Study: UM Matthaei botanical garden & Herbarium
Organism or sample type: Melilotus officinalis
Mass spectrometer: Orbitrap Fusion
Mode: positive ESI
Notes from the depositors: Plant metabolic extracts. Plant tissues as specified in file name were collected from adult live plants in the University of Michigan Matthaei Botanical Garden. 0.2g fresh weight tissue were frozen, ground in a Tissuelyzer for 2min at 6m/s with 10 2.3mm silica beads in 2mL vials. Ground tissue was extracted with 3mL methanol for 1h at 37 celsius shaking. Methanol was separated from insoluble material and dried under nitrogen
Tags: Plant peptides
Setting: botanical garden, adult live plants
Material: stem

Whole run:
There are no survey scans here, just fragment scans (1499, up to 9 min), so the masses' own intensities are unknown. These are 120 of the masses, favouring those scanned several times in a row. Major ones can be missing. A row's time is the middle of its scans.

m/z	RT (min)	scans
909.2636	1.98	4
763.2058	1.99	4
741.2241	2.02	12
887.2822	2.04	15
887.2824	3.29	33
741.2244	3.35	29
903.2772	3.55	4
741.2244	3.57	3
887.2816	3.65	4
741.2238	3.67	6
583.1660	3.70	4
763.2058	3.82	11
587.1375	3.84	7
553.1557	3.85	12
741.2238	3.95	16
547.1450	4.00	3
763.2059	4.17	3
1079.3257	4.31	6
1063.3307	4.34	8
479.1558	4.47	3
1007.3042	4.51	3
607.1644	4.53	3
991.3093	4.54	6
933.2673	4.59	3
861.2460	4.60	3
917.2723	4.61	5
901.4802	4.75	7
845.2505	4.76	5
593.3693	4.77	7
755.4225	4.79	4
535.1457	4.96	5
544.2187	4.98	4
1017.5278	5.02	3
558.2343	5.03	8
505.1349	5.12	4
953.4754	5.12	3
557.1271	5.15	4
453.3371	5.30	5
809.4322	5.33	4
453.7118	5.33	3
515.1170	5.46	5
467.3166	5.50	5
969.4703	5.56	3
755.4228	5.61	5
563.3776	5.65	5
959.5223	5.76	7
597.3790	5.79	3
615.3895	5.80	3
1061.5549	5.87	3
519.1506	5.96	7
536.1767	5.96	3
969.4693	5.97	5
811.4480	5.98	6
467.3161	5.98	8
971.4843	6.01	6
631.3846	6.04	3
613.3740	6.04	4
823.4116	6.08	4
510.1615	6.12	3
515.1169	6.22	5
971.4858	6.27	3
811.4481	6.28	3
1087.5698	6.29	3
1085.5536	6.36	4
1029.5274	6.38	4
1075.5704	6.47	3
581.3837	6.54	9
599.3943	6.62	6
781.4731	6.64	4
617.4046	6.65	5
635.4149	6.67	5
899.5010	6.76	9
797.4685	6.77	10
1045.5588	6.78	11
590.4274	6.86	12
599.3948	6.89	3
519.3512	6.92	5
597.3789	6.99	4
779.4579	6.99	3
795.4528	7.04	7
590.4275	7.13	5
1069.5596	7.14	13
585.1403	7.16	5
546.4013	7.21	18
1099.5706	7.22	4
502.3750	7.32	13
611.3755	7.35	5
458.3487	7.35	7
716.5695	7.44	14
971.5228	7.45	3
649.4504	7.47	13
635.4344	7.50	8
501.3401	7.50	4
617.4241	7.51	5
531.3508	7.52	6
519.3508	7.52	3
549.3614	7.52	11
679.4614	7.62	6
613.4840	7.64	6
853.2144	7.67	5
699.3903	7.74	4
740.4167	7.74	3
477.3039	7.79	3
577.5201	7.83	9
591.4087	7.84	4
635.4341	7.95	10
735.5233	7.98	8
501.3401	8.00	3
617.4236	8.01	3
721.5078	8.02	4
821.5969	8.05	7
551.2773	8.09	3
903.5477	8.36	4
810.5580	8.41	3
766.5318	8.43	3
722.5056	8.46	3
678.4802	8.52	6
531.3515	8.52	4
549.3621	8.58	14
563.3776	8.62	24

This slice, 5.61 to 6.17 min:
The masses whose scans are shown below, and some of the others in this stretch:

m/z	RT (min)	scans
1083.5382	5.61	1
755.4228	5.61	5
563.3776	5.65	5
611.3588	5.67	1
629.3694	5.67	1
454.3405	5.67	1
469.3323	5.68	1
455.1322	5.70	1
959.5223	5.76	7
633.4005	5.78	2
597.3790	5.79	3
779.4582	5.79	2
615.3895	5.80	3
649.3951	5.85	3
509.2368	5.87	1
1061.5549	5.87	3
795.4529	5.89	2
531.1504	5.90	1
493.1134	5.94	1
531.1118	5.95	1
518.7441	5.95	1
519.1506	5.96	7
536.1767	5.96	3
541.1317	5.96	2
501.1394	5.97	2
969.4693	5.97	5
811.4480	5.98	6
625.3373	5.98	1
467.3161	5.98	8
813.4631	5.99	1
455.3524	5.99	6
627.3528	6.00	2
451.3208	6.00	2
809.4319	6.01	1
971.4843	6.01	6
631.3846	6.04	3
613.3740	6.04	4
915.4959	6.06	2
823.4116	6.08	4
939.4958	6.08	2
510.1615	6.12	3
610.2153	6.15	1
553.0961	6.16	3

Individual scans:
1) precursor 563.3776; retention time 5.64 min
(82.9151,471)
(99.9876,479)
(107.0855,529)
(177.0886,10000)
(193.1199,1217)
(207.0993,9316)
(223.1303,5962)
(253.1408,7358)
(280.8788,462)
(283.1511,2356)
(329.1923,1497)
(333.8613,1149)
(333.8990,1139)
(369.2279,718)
By mass alone: 107.0855 C8H11+. Candidate ion formulas, none certain: C27H56NaO10+, score 0.27. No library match.

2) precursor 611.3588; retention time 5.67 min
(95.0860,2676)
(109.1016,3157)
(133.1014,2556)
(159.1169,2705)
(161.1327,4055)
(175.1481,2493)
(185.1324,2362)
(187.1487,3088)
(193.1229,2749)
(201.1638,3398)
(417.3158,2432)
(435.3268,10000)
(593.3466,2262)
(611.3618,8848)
Composition C36H51O8+; not identified further. This ion alone may not settle the call. Estimated probability 0.92.
Annotated peaks: 95.0860: C7H11+; 109.1016: C8H13+; 133.1014: C10H13+; 159.1169: C12H15+; 161.1327: C12H17+; 175.1481: C13H19+; 185.1324: C14H17+; 187.1487: C14H19+; 193.1229: C12H17O2+; 201.1638: C15H21+; 417.3158: C30H41O+; 435.3268: C30H43O2+; 593.3466: C36H49O7+; 611.3618: C36H51O8+ precursor

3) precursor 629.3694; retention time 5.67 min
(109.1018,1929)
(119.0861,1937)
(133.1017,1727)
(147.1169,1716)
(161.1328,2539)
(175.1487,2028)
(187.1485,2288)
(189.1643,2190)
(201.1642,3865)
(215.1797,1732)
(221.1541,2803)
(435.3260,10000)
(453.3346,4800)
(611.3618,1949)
Composition C36H53O9+; not identified further. Estimated probability 0.95.
Annotated peaks: 109.1018: C8H13+; 119.0861: C9H11+; 133.1017: C10H13+; 147.1169: C11H15+; 161.1328: C12H17+; 175.1487: C13H19+; 187.1485: C14H19+; 189.1643: C14H21+; 201.1642: C15H21+; 215.1797: C16H23+; 221.1541: C14H21O2+; 435.3260: C30H43O2+; 453.3346: C30H45O3+

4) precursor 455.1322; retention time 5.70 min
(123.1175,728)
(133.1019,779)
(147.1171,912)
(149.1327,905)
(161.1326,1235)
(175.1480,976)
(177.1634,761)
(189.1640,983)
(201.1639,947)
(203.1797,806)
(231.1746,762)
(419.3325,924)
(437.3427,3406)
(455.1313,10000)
By mass alone: 161.1326 C12H17+, 149.1327 C11H17+, 147.1171 C11H15+, 133.1019 C10H13+, 123.1175 C9H15+. Formula: undetermined. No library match.

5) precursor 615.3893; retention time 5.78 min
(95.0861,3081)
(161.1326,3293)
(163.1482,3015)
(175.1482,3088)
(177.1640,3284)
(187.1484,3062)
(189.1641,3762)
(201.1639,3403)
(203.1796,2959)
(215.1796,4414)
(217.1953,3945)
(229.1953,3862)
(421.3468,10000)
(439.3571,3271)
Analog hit: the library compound | CC(=O)OCC1(C)C(OC(C)=O)CCC2(C)CC3CCC4=C(CC(=O)C5C4(C)CCC(OC(C)=O)C5(C)C)CC3(C)CC21 | [M+H]+ | delta +15.9949 | +O. Likely C36H54O8, observed as [M+H]+. Most simply an extra oxygen (hydroxylated or oxidized form), position undetermined. The link is tentative.
Annotated peaks: 95.0861: C7H11+; 161.1326: C12H17+; 163.1482: C12H19+; 175.1482: C13H19+; 177.1640: C13H21+; 187.1484: C14H19+; 189.1641: C14H21+; 201.1639: C15H21+; 203.1796: C15H23+; 215.1796: C16H23+; 217.1953: C16H25+; 229.1953: C17H25+; 421.3468: C30H45O+; 439.3571: C30H47O2+

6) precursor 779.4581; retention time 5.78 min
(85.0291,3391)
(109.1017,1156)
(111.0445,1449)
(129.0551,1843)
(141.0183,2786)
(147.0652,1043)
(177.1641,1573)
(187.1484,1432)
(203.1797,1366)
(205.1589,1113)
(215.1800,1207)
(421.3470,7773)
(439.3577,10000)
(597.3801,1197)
Ion C42H67O13+, likely [M+H]+ of C42H66O13; structure open. Estimated probability 0.87. Class: Prenol lipids.
Annotated peaks: 85.0291: C4H5O2+; 109.1017: C8H13+; 111.0445: C6H7O2+; 129.0551: C6H9O3+; 141.0183: C6H5O4+; 147.0652: C6H11O4+; 177.1641: C13H21+; 187.1484: C14H19+; 203.1797: C15H23+; 205.1589: C14H21O+; 215.1800: C16H23+; 421.3470: C30H45O+; 439.3577: C30H47O2+; 597.3801: C36H53O7+

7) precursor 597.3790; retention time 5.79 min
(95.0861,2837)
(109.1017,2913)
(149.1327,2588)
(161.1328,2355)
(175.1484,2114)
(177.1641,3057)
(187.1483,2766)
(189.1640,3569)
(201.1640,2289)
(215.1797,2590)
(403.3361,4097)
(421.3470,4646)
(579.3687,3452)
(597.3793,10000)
Comes out with scan 5, and together they fit one molecule, C36H54O8, as [M+H]+ there and [M+H-H2O]+ here. The ion is then C36H53O7+.
Annotated peaks: 95.0861: C7H11+; 109.1017: C8H13+; 149.1327: C11H17+; 161.1328: C12H17+; 175.1484: C13H19+; 177.1641: C13H21+; 187.1483: C14H19+; 189.1640: C14H21+; 201.1640: C15H21+; 215.1797: C16H23+; 403.3361: C30H43+; 421.3470: C30H45O+; 579.3687: C36H51O6+; 597.3793: C36H53O7+ precursor

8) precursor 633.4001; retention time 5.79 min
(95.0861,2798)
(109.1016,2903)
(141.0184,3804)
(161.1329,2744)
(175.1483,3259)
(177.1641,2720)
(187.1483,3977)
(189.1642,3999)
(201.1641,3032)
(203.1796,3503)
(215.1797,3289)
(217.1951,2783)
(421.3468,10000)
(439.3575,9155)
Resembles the [M+H]+ spectrum of a known compound (CC(=O)OCC1(C)C(OC(C)=O)CCC2(C)CC3CCC4=C(CC(=O)C5C4(C)CCC(OC(C)=O)C5(C)C)CC3(C)CC21, m/z 599.3942); the precursor differs by +H2O2. Likely C36H56O9, observed as [M+H]+. The scaffold is a hypothesis.
Annotated peaks: 95.0861: C7H11+; 109.1016: C8H13+; 141.0184: C6H5O4+; 161.1329: C12H17+; 175.1483: C13H19+; 177.1641: C13H21+; 187.1483: C14H19+; 189.1642: C14H21+; 201.1641: C15H21+; 203.1796: C15H23+; 215.1797: C16H23+; 217.1951: C16H25+; 439.3575: C30H47O2+

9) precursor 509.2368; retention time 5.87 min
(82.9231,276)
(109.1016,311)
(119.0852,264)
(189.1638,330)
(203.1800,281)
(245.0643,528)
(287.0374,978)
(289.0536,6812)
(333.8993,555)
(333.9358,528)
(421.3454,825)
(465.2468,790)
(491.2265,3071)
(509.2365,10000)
Ion C24H38NaO10+, likely [M+Na]+ of C24H38O10; structure open. Estimated probability 0.94.
Annotated peaks: 109.1016: C8H13+; 189.1638: C14H21+; 203.1800: C15H23+; 245.0643: C8H14NaO7+; 287.0374: C9H12NaO9+; 289.0536: C9H14NaO9+; 465.2468: C23H38NaO8+; 491.2265: C24H36NaO9+; 509.2365: C24H38NaO10+ precursor

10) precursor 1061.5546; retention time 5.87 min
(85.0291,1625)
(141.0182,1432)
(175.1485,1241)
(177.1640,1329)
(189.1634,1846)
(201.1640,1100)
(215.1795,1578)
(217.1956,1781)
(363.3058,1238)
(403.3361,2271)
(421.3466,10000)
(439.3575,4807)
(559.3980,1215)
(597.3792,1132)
Ion C52H85O22+, likely [M+H]+ of C52H84O22; structure open. Estimated probability 0.93.
Annotated peaks: 85.0291: C4H5O2+; 141.0182: C6H5O4+; 175.1485: C13H19+; 177.1640: C13H21+; 189.1634: C14H21+; 201.1640: C15H21+; 215.1795: C16H23+; 217.1956: C16H25+; 363.3058: C27H39+; 403.3361: C30H43+; 421.3466: C30H45O+; 439.3575: C30H47O2+; 597.3792: C36H53O7+

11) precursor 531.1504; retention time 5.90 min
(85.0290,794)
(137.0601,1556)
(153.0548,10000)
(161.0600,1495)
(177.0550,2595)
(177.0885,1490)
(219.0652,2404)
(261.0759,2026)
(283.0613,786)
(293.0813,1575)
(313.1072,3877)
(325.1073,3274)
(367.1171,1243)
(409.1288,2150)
Composition C26H27O12+; not identified further. Estimated probability 0.93.
Annotated peaks: 85.0290: C4H5O2+; 137.0601: C8H9O2+; 153.0548: C8H9O3+; 161.0600: C10H9O2+; 177.0550: C10H9O3+; 219.0652: C12H11O4+; 261.0759: C14H13O5+; 283.0613: C16H11O5+; 293.0813: C18H13O4+; 313.1072: C18H17O5+; 325.1073: C19H17O5+; 367.1171: C21H19O6+; 409.1288: C23H21O7+

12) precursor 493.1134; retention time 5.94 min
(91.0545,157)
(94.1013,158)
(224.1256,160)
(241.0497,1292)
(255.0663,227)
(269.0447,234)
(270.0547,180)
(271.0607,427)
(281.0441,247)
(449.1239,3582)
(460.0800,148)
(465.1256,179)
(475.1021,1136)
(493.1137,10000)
Ion formula probably C26H21O10+. Estimated probability 0.73.
Annotated peaks: 91.0545: C7H7+; 241.0497: C14H9O4+; 255.0663: C15H11O4+; 269.0447: C15H9O5+; 271.0607: C15H11O5+; 281.0441: C16H9O5+; 449.1239: C25H21O8+; 475.1021: C26H19O9+; 493.1137: C26H21O10+ precursor

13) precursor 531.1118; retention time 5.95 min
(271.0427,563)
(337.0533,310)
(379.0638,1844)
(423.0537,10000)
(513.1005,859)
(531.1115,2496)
Ion C23H24NaO13+, likely [M+Na]+ of C23H24O13; structure open. Estimated probability 0.98.
Annotated peaks: 271.0427: C9H12NaO8+; 379.0638: C15H16NaO10+; 423.0537: C16H16NaO12+; 513.1005: C23H22NaO12+; 531.1115: C23H24NaO13+ precursor

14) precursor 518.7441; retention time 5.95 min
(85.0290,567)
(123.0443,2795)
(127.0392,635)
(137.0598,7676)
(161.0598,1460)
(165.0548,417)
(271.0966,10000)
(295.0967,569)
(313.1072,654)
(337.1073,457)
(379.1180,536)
By mass alone: 127.0392 C6H7O3+, 123.0443 C7H7O2+, 85.0290 C4H5O2+. Formula: undetermined. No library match.

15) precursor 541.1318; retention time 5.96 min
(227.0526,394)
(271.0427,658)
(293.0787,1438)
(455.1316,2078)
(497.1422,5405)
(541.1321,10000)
Likely 6'-Malonyl-3-Glu Medicarpin (NMR), COc1ccc2c(c1)OC1c3ccc(OC4OC(COC(=O)CC(=O)O)C(O)C(O)C4O)cc3OCC21 or a close isomer (C25H26O12, [M+Na]+). Estimated probability 0.78.
Annotated peaks: 227.0526: C8H12NaO6+; 271.0427: C9H12NaO8+; 293.0787: C16H14NaO4+; 455.1316: C22H24NaO9+; 497.1422: C24H26NaO10+; 541.1321: C25H26NaO12+ precursor
Ranked candidates for C25H26O12 [M+Na]+: 47% 6'-Malonyl-3-Glu Medicarpin (NMR), COc1ccc2c(c1)OC1c3ccc(OC4OC(COC(=O)CC(=O)O)C(O)C(O)C4O)cc3OCC21; 4% COc1ccc2c(c1)OCC1c3ccc(OC4OC(COC(=O)CC(=O)O)C(O)C(O)C4O)cc3OC21 (in silico); 49% not listed

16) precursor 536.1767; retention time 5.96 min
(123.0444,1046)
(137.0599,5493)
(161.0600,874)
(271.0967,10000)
Appears at about the same time as scan 15, and together they fit one molecule, C25H26O12, as [M+Na]+ there and [M+NH4]+ here. Likely 6'-Malonyl-3-Glu Medicarpin (NMR), COc1ccc2c(c1)OC1c3ccc(OC4OC(COC(=O)CC(=O)O)C(O)C(O)C4O)cc3OCC21 or a close isomer (C25H26O12, [M+NH4]+). Estimated probability 0.79. Class: Isoflavonoids.
Annotated peaks: 123.0444: C7H7O2+; 137.0599: C8H9O2+; 161.0600: C10H9O2+; 271.0967: C16H15O4+

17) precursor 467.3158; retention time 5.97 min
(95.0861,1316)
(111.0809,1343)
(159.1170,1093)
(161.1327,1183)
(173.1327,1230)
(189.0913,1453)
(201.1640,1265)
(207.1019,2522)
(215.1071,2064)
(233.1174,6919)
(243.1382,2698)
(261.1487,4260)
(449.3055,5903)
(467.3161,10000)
Composition C30H43O4+; not identified further. Possibly formed in the source. Estimated probability 1.00.
Annotated peaks: 95.0861: C7H11+; 111.0809: C7H11O+; 159.1170: C12H15+; 161.1327: C12H17+; 173.1327: C13H17+; 189.0913: C12H13O2+; 201.1640: C15H21+; 207.1019: C12H15O3+; 215.1071: C14H15O2+; 233.1174: C14H17O3+; 243.1382: C16H19O2+; 261.1487: C16H21O3+; 449.3055: C30H41O3+; 467.3161: C30H43O4+ precursor

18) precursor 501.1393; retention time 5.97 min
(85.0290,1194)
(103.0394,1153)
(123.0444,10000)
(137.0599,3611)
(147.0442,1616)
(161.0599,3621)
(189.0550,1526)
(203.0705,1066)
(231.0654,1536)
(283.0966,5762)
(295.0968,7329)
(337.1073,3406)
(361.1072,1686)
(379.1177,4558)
Composition C25H25O11+; not identified further. Estimated probability 1.00.
Annotated peaks: 85.0290: C4H5O2+; 103.0394: C4H7O3+; 123.0444: C7H7O2+; 137.0599: C8H9O2+; 147.0442: C9H7O2+; 161.0599: C10H9O2+; 189.0550: C11H9O3+; 203.0705: C12H11O3+; 231.0654: C13H11O4+; 283.0966: C17H15O4+; 295.0968: C18H15O4+; 337.1073: C20H17O5+; 361.1072: C22H17O5+; 379.1177: C22H19O6+

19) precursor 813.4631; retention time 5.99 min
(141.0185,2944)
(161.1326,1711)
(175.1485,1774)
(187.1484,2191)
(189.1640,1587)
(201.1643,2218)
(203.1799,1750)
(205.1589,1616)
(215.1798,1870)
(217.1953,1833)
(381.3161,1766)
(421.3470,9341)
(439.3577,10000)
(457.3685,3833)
[M+H]+ of C42H68O15; a weak lead is Kudzusaponin SA1, CC1(C)CC2C3=CCC4C5(C)CCC(OC6OC(C(=O)O)C(O)C(O)C6OC6OC(CO)C(O)C(O)C6O)C(C)(CO)C5CCC4(C)C3(C)CCC2(C)C(O)C1O or something close to it. Estimated probability 0.52.
Annotated peaks: 141.0185: C6H5O4+; 161.1326: C12H17+; 175.1485: C13H19+; 187.1484: C14H19+; 189.1640: C14H21+; 201.1643: C15H21+; 203.1799: C15H23+; 205.1589: C14H21O+; 215.1798: C16H23+; 217.1953: C16H25+; 381.3161: C27H41O+; 421.3470: C30H45O+; 439.3577: C30H47O2+; 457.3685: C30H49O3+
Ranked candidates for C42H68O15 [M+H]+: 16% Kudzusaponin SA1, CC1(C)CC2C3=CCC4C5(C)CCC(OC6OC(C(=O)O)C(O)C(O)C6OC6OC(CO)C(O)C(O)C6O)C(C)(CO)C5CCC4(C)C3(C)CCC2(C)C(O)C1O; 84% not listed

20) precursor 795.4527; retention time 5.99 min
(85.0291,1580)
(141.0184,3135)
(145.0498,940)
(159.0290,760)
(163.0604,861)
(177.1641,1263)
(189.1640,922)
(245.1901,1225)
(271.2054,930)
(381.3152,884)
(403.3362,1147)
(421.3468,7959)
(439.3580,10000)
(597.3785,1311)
Ion C42H67O14+, likely [M+H]+ of C42H66O14; structure open. Estimated probability 0.84.
Annotated peaks: 85.0291: C4H5O2+; 141.0184: C6H5O4+; 145.0498: C6H9O4+; 159.0290: C6H7O5+; 163.0604: C6H11O5+; 177.1641: C13H21+; 189.1640: C14H21+; 245.1901: C17H25O+; 271.2054: C19H27O+; 381.3152: C27H41O+; 403.3362: C30H43+; 421.3468: C30H45O+; 439.3580: C30H47O2+; 597.3785: C36H53O7+
Ranked candidates for C42H66O14 [M+H]+: 11% CC1(C)CC(=O)C2(C)CCC3(C)C(=CCC4C5(C)CCC(OC6OC(C(=O)O)C(O)C(O)C6OC6OC(CO)C(O)C(O)C6O)C(C)(CO)C5CCC43C)C2C1; 89% not listed

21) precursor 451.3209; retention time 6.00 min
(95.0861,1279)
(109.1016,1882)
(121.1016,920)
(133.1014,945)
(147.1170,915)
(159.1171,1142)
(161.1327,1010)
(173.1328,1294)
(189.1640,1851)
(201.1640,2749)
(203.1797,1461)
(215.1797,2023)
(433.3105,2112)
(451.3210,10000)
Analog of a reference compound (CC(=CCCC(C)C1CCC2(C)C3=CCC4C(C)(C)C(=O)CCC4(C)C3CCC12C)C(=O)O); mass difference -4.0313, -H4. So [M+H]+ of C30H42O3. The scaffold is a hypothesis.
Annotated peaks: 95.0861: C7H11+; 109.1016: C8H13+; 121.1016: C9H13+; 133.1014: C10H13+; 147.1170: C11H15+; 159.1171: C12H15+; 161.1327: C12H17+; 173.1328: C13H17+; 189.1640: C14H21+; 201.1640: C15H21+; 203.1797: C15H23+; 215.1797: C16H23+; 433.3105: C30H41O2+; 451.3210: C30H43O3+ precursor

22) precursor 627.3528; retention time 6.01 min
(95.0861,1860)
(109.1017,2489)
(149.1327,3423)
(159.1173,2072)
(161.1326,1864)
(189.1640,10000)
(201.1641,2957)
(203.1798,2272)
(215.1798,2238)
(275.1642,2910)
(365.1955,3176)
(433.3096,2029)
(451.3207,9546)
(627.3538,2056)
Composition C36H51O9+; not identified further. Estimated probability 0.99.
Annotated peaks: 95.0861: C7H11+; 109.1017: C8H13+; 149.1327: C11H17+; 159.1173: C12H15+; 161.1326: C12H17+; 189.1640: C14H21+; 201.1641: C15H21+; 203.1798: C15H23+; 215.1798: C16H23+; 275.1642: C17H23O3+; 365.1955: C20H29O6+; 433.3096: C30H41O2+; 451.3207: C30H43O3+; 627.3538: C36H51O9+ precursor

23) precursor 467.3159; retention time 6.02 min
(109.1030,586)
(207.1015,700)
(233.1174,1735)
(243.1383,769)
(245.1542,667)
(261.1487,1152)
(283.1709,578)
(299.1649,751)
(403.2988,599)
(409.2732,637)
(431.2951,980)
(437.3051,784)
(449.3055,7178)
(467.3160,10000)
Composition C30H43O4+; not identified further. Possibly formed in the source. Estimated probability 1.00.
Annotated peaks: 207.1015: C12H15O3+; 233.1174: C14H17O3+; 243.1383: C16H19O2+; 245.1542: C16H21O2+; 261.1487: C16H21O3+; 283.1709: C19H23O2+; 299.1649: C19H23O3+; 403.2988: C29H39O+; 409.2732: C27H37O3+; 431.2951: C30H39O2+; 437.3051: C29H41O3+; 449.3055: C30H41O3+; 467.3160: C30H43O4+ precursor

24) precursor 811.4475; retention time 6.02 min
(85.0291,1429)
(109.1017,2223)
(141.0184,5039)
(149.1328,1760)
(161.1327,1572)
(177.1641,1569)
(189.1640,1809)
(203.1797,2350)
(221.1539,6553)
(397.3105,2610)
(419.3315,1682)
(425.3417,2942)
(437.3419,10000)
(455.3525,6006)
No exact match. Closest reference: (3beta,5xi,9xi)-3-{[2-O-(beta-D-Glucopyranosyl)-beta-D-glucopyranosyl]oxy}-23-hydroxyolean-12-en-28-oic acid, CC1(C)CCC2(C(=O)O)CCC3(C)C(=CCC4C5(C)CCC(OC6OC(CO)C(O)C(O)C6OC6OC(CO)C(O)C(O)C6O)C(C)(CO)C5CCC43C)C2C1 ([M+H]+ 797.4682), shifted by +13.9793 (+O -H2). So [M+H]+ of C42H66O15. Probably CH2 oxidized to a carbonyl; the site is not known. The scaffold is a hypothesis.
Annotated peaks: 85.0291: C4H5O2+; 109.1017: C8H13+; 141.0184: C6H5O4+; 149.1328: C11H17+; 161.1327: C12H17+; 177.1641: C13H21+; 189.1640: C14H21+; 203.1797: C15H23+; 221.1539: C14H21O2+; 397.3105: C27H41O2+; 425.3417: C29H45O2+; 437.3419: C30H45O2+; 455.3525: C30H47O3+

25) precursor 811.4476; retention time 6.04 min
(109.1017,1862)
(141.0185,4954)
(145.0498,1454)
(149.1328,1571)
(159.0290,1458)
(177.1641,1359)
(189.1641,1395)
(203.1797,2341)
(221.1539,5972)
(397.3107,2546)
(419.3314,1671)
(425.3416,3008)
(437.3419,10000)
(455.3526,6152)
Level 3: related to the [M+H]+ ion of (3beta,5xi,9xi)-3-{[2-O-(beta-D-Glucopyranosyl)-beta-D-glucopyranosyl]oxy}-23-hydroxyolean-12-en-28-oic acid, CC1(C)CCC2(C(=O)O)CCC3(C)C(=CCC4C5(C)CCC(OC6OC(CO)C(O)C(O)C6OC6OC(CO)C(O)C(O)C6O)C(C)(CO)C5CCC43C)C2C1, with +O -H2 (+13.9793 Da). Formula C42H66O15, [M+H]+. Reads as CH2 oxidized to a carbonyl. The scaffold is a hypothesis.
Annotated peaks: 109.1017: C8H13+; 141.0185: C6H5O4+; 145.0498: C6H9O4+; 149.1328: C11H17+; 159.0290: C6H7O5+; 177.1641: C13H21+; 189.1641: C14H21+; 203.1797: C15H23+; 221.1539: C14H21O2+; 397.3107: C27H41O2+; 425.3416: C29H45O2+; 437.3419: C30H45O2+; 455.3526: C30H47O3+

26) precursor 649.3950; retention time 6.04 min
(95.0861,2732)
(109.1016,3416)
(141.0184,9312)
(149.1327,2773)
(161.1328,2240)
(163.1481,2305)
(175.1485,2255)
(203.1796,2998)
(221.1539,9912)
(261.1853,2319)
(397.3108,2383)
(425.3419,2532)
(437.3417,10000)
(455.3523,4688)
Likely CC1(C)CCC2(C(=O)O)CCC3(C)C(=CCC4C5(C)CCC(OC6OC(C(=O)O)C(O)C(O)C6O)C(C)(CO)C5CCC43C)C2C1 or a close isomer (C36H56O10, [M+H]+). Estimated probability 0.71.
Annotated peaks: 95.0861: C7H11+; 109.1016: C8H13+; 141.0184: C6H5O4+; 149.1327: C11H17+; 161.1328: C12H17+; 163.1481: C12H19+; 175.1485: C13H19+; 203.1796: C15H23+; 221.1539: C14H21O2+; 261.1853: C17H25O2+; 397.3108: C27H41O2+; 425.3419: C29H45O2+; 437.3417: C30H45O2+; 455.3523: C30H47O3+

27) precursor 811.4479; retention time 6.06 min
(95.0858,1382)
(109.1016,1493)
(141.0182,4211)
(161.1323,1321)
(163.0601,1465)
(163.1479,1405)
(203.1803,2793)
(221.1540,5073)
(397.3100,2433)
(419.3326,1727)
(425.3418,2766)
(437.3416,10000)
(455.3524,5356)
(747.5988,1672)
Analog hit: (3beta,5xi,9xi)-3-{[2-O-(beta-D-Glucopyranosyl)-beta-D-glucopyranosyl]oxy}-23-hydroxyolean-12-en-28-oic acid | CC1(C)CCC2(C(=O)O)CCC3(C)C(=CCC4C5(C)CCC(OC6OC(CO)C(O)C(O)C6OC6OC(CO)C(O)C(O)C6O)C(C)(CO)C5CCC43C)C2C1 | [M+H]+ | delta +13.9793 | +O -H2. That gives C42H66O15 ([M+H]+). The formula is firmer than the structure.
Annotated peaks: 95.0858: C7H11+; 109.1016: C8H13+; 141.0182: C6H5O4+; 161.1323: C12H17+; 163.0601: C6H11O5+; 163.1479: C12H19+; 203.1803: C15H23+; 221.1540: C14H21O2+; 397.3100: C27H41O2+; 425.3418: C29H45O2+; 437.3416: C30H45O2+; 455.3524: C30H47O3+

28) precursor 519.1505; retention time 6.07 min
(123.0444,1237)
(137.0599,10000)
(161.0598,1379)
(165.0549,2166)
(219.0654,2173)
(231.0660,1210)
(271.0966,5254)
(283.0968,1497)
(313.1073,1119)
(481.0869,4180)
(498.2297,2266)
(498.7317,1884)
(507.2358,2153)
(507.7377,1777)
Comes out with scan 15, and together they fit one molecule, C25H26O12, as [M+Na]+ there and [M+H]+ here. Likely 6'-Malonyl-3-Glu Medicarpin (NMR), COc1ccc2c(c1)OC1c3ccc(OC4OC(COC(=O)CC(=O)O)C(O)C(O)C4O)cc3OCC21 or a close isomer (C25H26O12, [M+H]+). Estimated probability 0.79. Class: Isoflavonoids.
Annotated peaks: 123.0444: C7H7O2+; 137.0599: C8H9O2+; 161.0598: C10H9O2+; 165.0549: C9H9O3+; 219.0654: C12H11O4+; 231.0660: C13H11O4+; 271.0966: C16H15O4+; 283.0968: C17H15O4+; 313.1073: C18H17O5+
Ranked candidates for C25H26O12 [M+H]+: 30% 6'-Malonyl-3-Glu Medicarpin (NMR), COc1ccc2c(c1)OC1c3ccc(OC4OC(COC(=O)CC(=O)O)C(O)C(O)C4O)cc3OCC21; 70% not listed

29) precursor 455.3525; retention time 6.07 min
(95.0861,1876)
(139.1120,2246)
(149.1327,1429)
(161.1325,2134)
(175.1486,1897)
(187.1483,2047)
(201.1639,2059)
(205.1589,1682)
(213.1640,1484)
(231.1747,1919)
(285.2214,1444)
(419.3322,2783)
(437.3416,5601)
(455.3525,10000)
Composition C30H47O3+; not identified further. Estimated probability 1.00.
Annotated peaks: 95.0861: C7H11+; 139.1120: C9H15O+; 149.1327: C11H17+; 161.1325: C12H17+; 175.1486: C13H19+; 187.1483: C14H19+; 201.1639: C15H21+; 205.1589: C14H21O+; 213.1640: C16H21+; 231.1747: C16H23O+; 285.2214: C20H29O+; 419.3322: C30H43O+; 437.3416: C30H45O2+; 455.3525: C30H47O3+ precursor

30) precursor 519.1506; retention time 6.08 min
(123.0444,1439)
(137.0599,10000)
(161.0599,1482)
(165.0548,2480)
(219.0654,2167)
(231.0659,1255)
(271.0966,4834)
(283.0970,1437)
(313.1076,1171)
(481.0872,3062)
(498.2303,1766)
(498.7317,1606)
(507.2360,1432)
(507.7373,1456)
Comes out with scan 15, and together they fit one molecule, C25H26O12, as [M+Na]+ there and [M+H]+ here. Likely 6'-Malonyl-3-Glu Medicarpin (NMR), COc1ccc2c(c1)OC1c3ccc(OC4OC(COC(=O)CC(=O)O)C(O)C(O)C4O)cc3OCC21 or a close isomer (C25H26O12, [M+H]+). Estimated probability 0.74. Class: Isoflavonoids. A better scan would help confirm this.
Annotated peaks: 123.0444: C7H7O2+; 137.0599: C8H9O2+; 161.0599: C10H9O2+; 165.0548: C9H9O3+; 219.0654: C12H11O4+; 231.0659: C13H11O4+; 271.0966: C16H15O4+; 283.0970: C17H15O4+; 313.1076: C18H17O5+
Ranked candidates for C25H26O12 [M+H]+: 24% 6'-Malonyl-3-Glu Medicarpin (NMR), COc1ccc2c(c1)OC1c3ccc(OC4OC(COC(=O)CC(=O)O)C(O)C(O)C4O)cc3OCC21; 76% not listed

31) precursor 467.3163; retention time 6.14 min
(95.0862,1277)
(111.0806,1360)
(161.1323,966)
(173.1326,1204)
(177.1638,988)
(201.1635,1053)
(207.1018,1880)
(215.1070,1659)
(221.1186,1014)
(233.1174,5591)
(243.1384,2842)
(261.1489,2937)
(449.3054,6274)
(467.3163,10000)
Composition C30H43O4+; not identified further. Estimated probability 1.00.
Annotated peaks: 95.0862: C7H11+; 111.0806: C7H11O+; 161.1323: C12H17+; 173.1326: C13H17+; 177.1638: C13H21+; 201.1635: C15H21+; 207.1018: C12H15O3+; 215.1070: C14H15O2+; 221.1186: C13H17O3+; 233.1174: C14H17O3+; 243.1384: C16H19O2+; 261.1489: C16H21O3+; 449.3054: C30H41O3+; 467.3163: C30H43O4+ precursor

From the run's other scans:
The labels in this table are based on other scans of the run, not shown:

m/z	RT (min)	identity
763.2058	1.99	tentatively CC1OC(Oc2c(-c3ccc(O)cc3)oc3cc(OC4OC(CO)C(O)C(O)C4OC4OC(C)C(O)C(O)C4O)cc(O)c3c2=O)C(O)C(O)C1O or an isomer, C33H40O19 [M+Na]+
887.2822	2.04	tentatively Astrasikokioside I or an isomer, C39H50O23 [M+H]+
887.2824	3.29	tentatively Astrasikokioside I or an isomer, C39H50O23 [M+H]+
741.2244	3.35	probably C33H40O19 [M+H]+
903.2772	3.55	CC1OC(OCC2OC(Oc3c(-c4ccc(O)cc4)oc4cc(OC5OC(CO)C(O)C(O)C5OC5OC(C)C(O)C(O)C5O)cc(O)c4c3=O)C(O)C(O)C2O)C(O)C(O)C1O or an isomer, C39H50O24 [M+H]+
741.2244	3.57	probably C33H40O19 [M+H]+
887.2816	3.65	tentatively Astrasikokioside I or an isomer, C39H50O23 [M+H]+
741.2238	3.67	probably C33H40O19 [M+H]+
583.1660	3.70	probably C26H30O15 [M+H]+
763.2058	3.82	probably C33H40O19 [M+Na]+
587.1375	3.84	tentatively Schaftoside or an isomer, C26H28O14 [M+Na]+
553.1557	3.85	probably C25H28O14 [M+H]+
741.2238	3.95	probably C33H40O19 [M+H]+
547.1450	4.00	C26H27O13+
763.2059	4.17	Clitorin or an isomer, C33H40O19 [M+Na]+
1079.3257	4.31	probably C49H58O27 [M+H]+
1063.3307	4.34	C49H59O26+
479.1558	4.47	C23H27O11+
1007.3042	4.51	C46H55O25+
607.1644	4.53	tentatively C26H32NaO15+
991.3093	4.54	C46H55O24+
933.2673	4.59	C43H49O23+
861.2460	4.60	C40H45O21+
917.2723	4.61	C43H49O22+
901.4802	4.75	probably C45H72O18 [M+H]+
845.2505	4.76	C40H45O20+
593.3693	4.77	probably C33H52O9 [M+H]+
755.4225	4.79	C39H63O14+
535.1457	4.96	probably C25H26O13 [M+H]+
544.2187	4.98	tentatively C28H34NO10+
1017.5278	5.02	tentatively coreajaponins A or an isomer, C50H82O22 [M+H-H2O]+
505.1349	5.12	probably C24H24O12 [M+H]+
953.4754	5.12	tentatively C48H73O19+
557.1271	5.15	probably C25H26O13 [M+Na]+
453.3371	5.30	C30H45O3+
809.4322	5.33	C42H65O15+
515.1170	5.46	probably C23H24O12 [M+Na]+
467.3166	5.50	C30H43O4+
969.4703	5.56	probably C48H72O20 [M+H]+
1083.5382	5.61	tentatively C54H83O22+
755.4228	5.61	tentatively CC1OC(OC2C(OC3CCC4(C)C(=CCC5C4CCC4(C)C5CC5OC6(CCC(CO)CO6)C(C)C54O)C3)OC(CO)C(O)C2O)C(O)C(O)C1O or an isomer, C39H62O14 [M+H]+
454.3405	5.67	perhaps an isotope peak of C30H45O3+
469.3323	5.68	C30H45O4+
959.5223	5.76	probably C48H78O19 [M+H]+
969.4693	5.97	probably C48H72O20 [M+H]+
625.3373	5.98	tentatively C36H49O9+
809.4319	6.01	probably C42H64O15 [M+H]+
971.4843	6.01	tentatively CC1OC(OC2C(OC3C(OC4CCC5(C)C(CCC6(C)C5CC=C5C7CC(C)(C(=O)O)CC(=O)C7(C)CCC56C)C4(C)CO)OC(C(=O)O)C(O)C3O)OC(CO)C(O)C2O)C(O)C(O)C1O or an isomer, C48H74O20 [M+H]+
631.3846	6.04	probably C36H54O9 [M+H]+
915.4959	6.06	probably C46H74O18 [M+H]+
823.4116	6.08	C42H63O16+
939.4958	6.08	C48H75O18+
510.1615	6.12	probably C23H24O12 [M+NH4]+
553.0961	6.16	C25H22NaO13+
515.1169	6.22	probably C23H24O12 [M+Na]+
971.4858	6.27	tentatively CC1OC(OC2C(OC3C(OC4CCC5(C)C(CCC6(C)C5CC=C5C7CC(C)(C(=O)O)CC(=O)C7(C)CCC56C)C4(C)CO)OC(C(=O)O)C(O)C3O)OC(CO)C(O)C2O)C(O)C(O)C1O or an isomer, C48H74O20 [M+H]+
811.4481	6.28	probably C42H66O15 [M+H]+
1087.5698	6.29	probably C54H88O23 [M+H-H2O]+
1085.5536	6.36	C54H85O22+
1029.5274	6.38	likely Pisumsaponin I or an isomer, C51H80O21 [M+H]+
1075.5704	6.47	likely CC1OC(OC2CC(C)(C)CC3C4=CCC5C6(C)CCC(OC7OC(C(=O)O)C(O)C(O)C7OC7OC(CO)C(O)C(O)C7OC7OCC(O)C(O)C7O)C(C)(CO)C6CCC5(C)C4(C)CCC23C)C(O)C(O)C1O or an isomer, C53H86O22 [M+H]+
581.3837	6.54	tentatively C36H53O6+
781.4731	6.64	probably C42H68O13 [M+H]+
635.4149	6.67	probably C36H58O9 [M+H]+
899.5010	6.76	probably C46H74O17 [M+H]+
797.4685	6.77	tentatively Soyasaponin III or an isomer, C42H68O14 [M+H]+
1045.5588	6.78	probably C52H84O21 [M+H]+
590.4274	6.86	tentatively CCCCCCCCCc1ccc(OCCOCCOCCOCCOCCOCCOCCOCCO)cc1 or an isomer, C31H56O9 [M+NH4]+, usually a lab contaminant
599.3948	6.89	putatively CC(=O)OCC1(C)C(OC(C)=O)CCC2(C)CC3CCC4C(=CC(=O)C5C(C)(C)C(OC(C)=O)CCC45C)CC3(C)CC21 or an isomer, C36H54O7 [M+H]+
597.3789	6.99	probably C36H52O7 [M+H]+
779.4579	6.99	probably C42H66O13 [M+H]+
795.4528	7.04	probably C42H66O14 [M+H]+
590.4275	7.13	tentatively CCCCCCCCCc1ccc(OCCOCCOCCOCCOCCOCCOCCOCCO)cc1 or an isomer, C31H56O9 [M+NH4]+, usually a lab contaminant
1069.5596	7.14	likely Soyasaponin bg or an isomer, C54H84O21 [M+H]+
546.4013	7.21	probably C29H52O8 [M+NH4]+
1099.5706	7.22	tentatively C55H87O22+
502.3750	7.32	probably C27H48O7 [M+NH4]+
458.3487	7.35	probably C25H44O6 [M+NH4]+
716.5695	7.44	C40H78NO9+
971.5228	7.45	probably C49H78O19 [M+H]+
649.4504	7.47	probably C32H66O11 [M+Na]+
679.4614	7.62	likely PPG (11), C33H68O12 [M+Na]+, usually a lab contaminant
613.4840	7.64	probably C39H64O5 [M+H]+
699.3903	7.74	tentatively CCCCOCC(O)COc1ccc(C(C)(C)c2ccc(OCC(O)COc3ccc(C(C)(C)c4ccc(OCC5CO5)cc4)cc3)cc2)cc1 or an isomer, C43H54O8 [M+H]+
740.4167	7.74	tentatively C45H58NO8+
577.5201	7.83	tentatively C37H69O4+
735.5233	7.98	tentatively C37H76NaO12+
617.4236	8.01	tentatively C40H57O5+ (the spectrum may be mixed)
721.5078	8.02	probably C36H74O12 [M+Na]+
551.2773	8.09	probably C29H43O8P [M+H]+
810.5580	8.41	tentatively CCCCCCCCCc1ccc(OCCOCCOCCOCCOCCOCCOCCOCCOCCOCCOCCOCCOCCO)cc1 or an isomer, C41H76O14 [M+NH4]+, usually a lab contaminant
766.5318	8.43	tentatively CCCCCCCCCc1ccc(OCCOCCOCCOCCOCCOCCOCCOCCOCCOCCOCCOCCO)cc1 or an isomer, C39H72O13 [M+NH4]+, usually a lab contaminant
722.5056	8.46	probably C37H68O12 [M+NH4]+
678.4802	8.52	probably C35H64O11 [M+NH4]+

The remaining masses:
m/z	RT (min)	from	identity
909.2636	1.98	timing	probably [M+Na]+ of the molecule that gives 887.2822 (tentatively Astrasikokioside I or an isomer)
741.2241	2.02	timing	probably [M+H]+ of the molecule that gives 763.2058 (C33H40O19)
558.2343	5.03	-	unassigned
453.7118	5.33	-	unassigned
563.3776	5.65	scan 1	unassigned
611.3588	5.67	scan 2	probably C36H51O8+
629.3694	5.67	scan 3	C36H53O9+
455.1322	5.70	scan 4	unassigned
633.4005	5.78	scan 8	probably C36H56O9 [M+H]+
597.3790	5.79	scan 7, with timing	probably [M+H-2H2O]+ of the molecule that gives 633.4005 (C36H56O9)
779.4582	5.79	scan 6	probably C42H66O13 [M+H]+
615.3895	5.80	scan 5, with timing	probably [M+H-H2O]+ of the molecule that gives 633.4005 (C36H56O9)
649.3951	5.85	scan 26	likely CC1(C)CCC2(C(=O)O)CCC3(C)C(=CCC4C5(C)CCC(OC6OC(C(=O)O)C(O)C(O)C6O)C(C)(CO)C5CCC43C)C2C1 or an isomer, C36H56O10 [M+H]+
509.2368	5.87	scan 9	probably C24H38O10 [M+Na]+
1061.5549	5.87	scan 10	probably C52H84O22 [M+H]+
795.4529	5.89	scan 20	probably C42H66O14 [M+H]+
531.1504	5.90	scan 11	C26H27O12+
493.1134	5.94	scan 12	tentatively C26H21O10+
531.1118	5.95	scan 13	probably C23H24O13 [M+Na]+
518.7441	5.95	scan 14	unassigned
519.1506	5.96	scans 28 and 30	likely 6'-Malonyl-3-Glu Medicarpin (NMR) or an isomer, C25H26O12 [M+H]+
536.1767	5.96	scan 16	likely 6'-Malonyl-3-Glu Medicarpin (NMR) or an isomer, C25H26O12 [M+NH4]+
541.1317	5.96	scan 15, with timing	probably [M+Na]+ of the molecule that gives 519.1506 (likely 6'-Malonyl-3-Glu Medicarpin (NMR) or an isomer)
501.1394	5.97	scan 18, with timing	probably [M+H-H2O]+ of the molecule that gives 519.1506 (likely 6'-Malonyl-3-Glu Medicarpin (NMR) or an isomer)
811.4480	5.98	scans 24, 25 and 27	probably C42H66O15 [M+H]+
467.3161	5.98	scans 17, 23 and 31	C30H43O4+
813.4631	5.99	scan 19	tentatively Kudzusaponin SA1 or an isomer, C42H68O15 [M+H]+
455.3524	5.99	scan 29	C30H47O3+
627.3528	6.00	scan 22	C36H51O9+
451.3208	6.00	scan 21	probably C30H42O3 [M+H]+
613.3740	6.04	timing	probably [M+H-H2O]+ of the molecule that gives 631.3846 (C36H54O9)
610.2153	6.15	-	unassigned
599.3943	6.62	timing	probably [M+H-2H2O]+ of the molecule that gives 635.4149 (C36H58O9)
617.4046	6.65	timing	probably [M+H-H2O]+ of the molecule that gives 635.4149 (C36H58O9)
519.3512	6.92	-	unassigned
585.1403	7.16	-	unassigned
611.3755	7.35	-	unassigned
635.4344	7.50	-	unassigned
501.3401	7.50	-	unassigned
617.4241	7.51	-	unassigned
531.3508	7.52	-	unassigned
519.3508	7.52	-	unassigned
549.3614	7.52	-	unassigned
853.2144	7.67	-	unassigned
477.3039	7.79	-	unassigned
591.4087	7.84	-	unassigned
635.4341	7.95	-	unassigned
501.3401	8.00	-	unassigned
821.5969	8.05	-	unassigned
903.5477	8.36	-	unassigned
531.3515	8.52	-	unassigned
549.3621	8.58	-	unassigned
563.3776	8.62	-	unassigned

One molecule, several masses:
- At 1.99 min, 2 masses probably come from one molecule, tentatively CC1OC(Oc2c(-c3ccc(O)cc3)oc3cc(OC4OC(CO)C(O)C(O)C4OC4OC(C)C(O)C(O)C4O)cc(O)c3c2=O)C(O)C(O)C1O or an isomer (C33H40O19): 763.2058 [M+Na]+ and 741.2241 [M+H]+.
- At 2.04 min, 2 masses probably come from one molecule, tentatively Astrasikokioside I or an isomer (C39H50O23): 887.2822 [M+H]+ and 909.2636 [M+Na]+.
- At 5.78 min, 3 masses probably come from one molecule, C36H56O9: 633.4005 [M+H]+, 615.3895 [M+H-H2O]+ and 597.3790 [M+H-2H2O]+.
- At 5.96 min, 3 masses probably come from one molecule, likely 6'-Malonyl-3-Glu Medicarpin (NMR) or an isomer (C25H26O12): 519.1506 [M+H]+, 541.1317 [M+Na]+ and 501.1394 [M+H-H2O]+.
- At 6.04 min, 2 masses probably come from one molecule, C36H54O9: 631.3846 [M+H]+ and 613.3740 [M+H-H2O]+.
- At 6.67 min, 3 masses probably come from one molecule, C36H58O9: 635.4149 [M+H]+, 617.4046 [M+H-H2O]+ and 599.3943 [M+H-2H2O]+.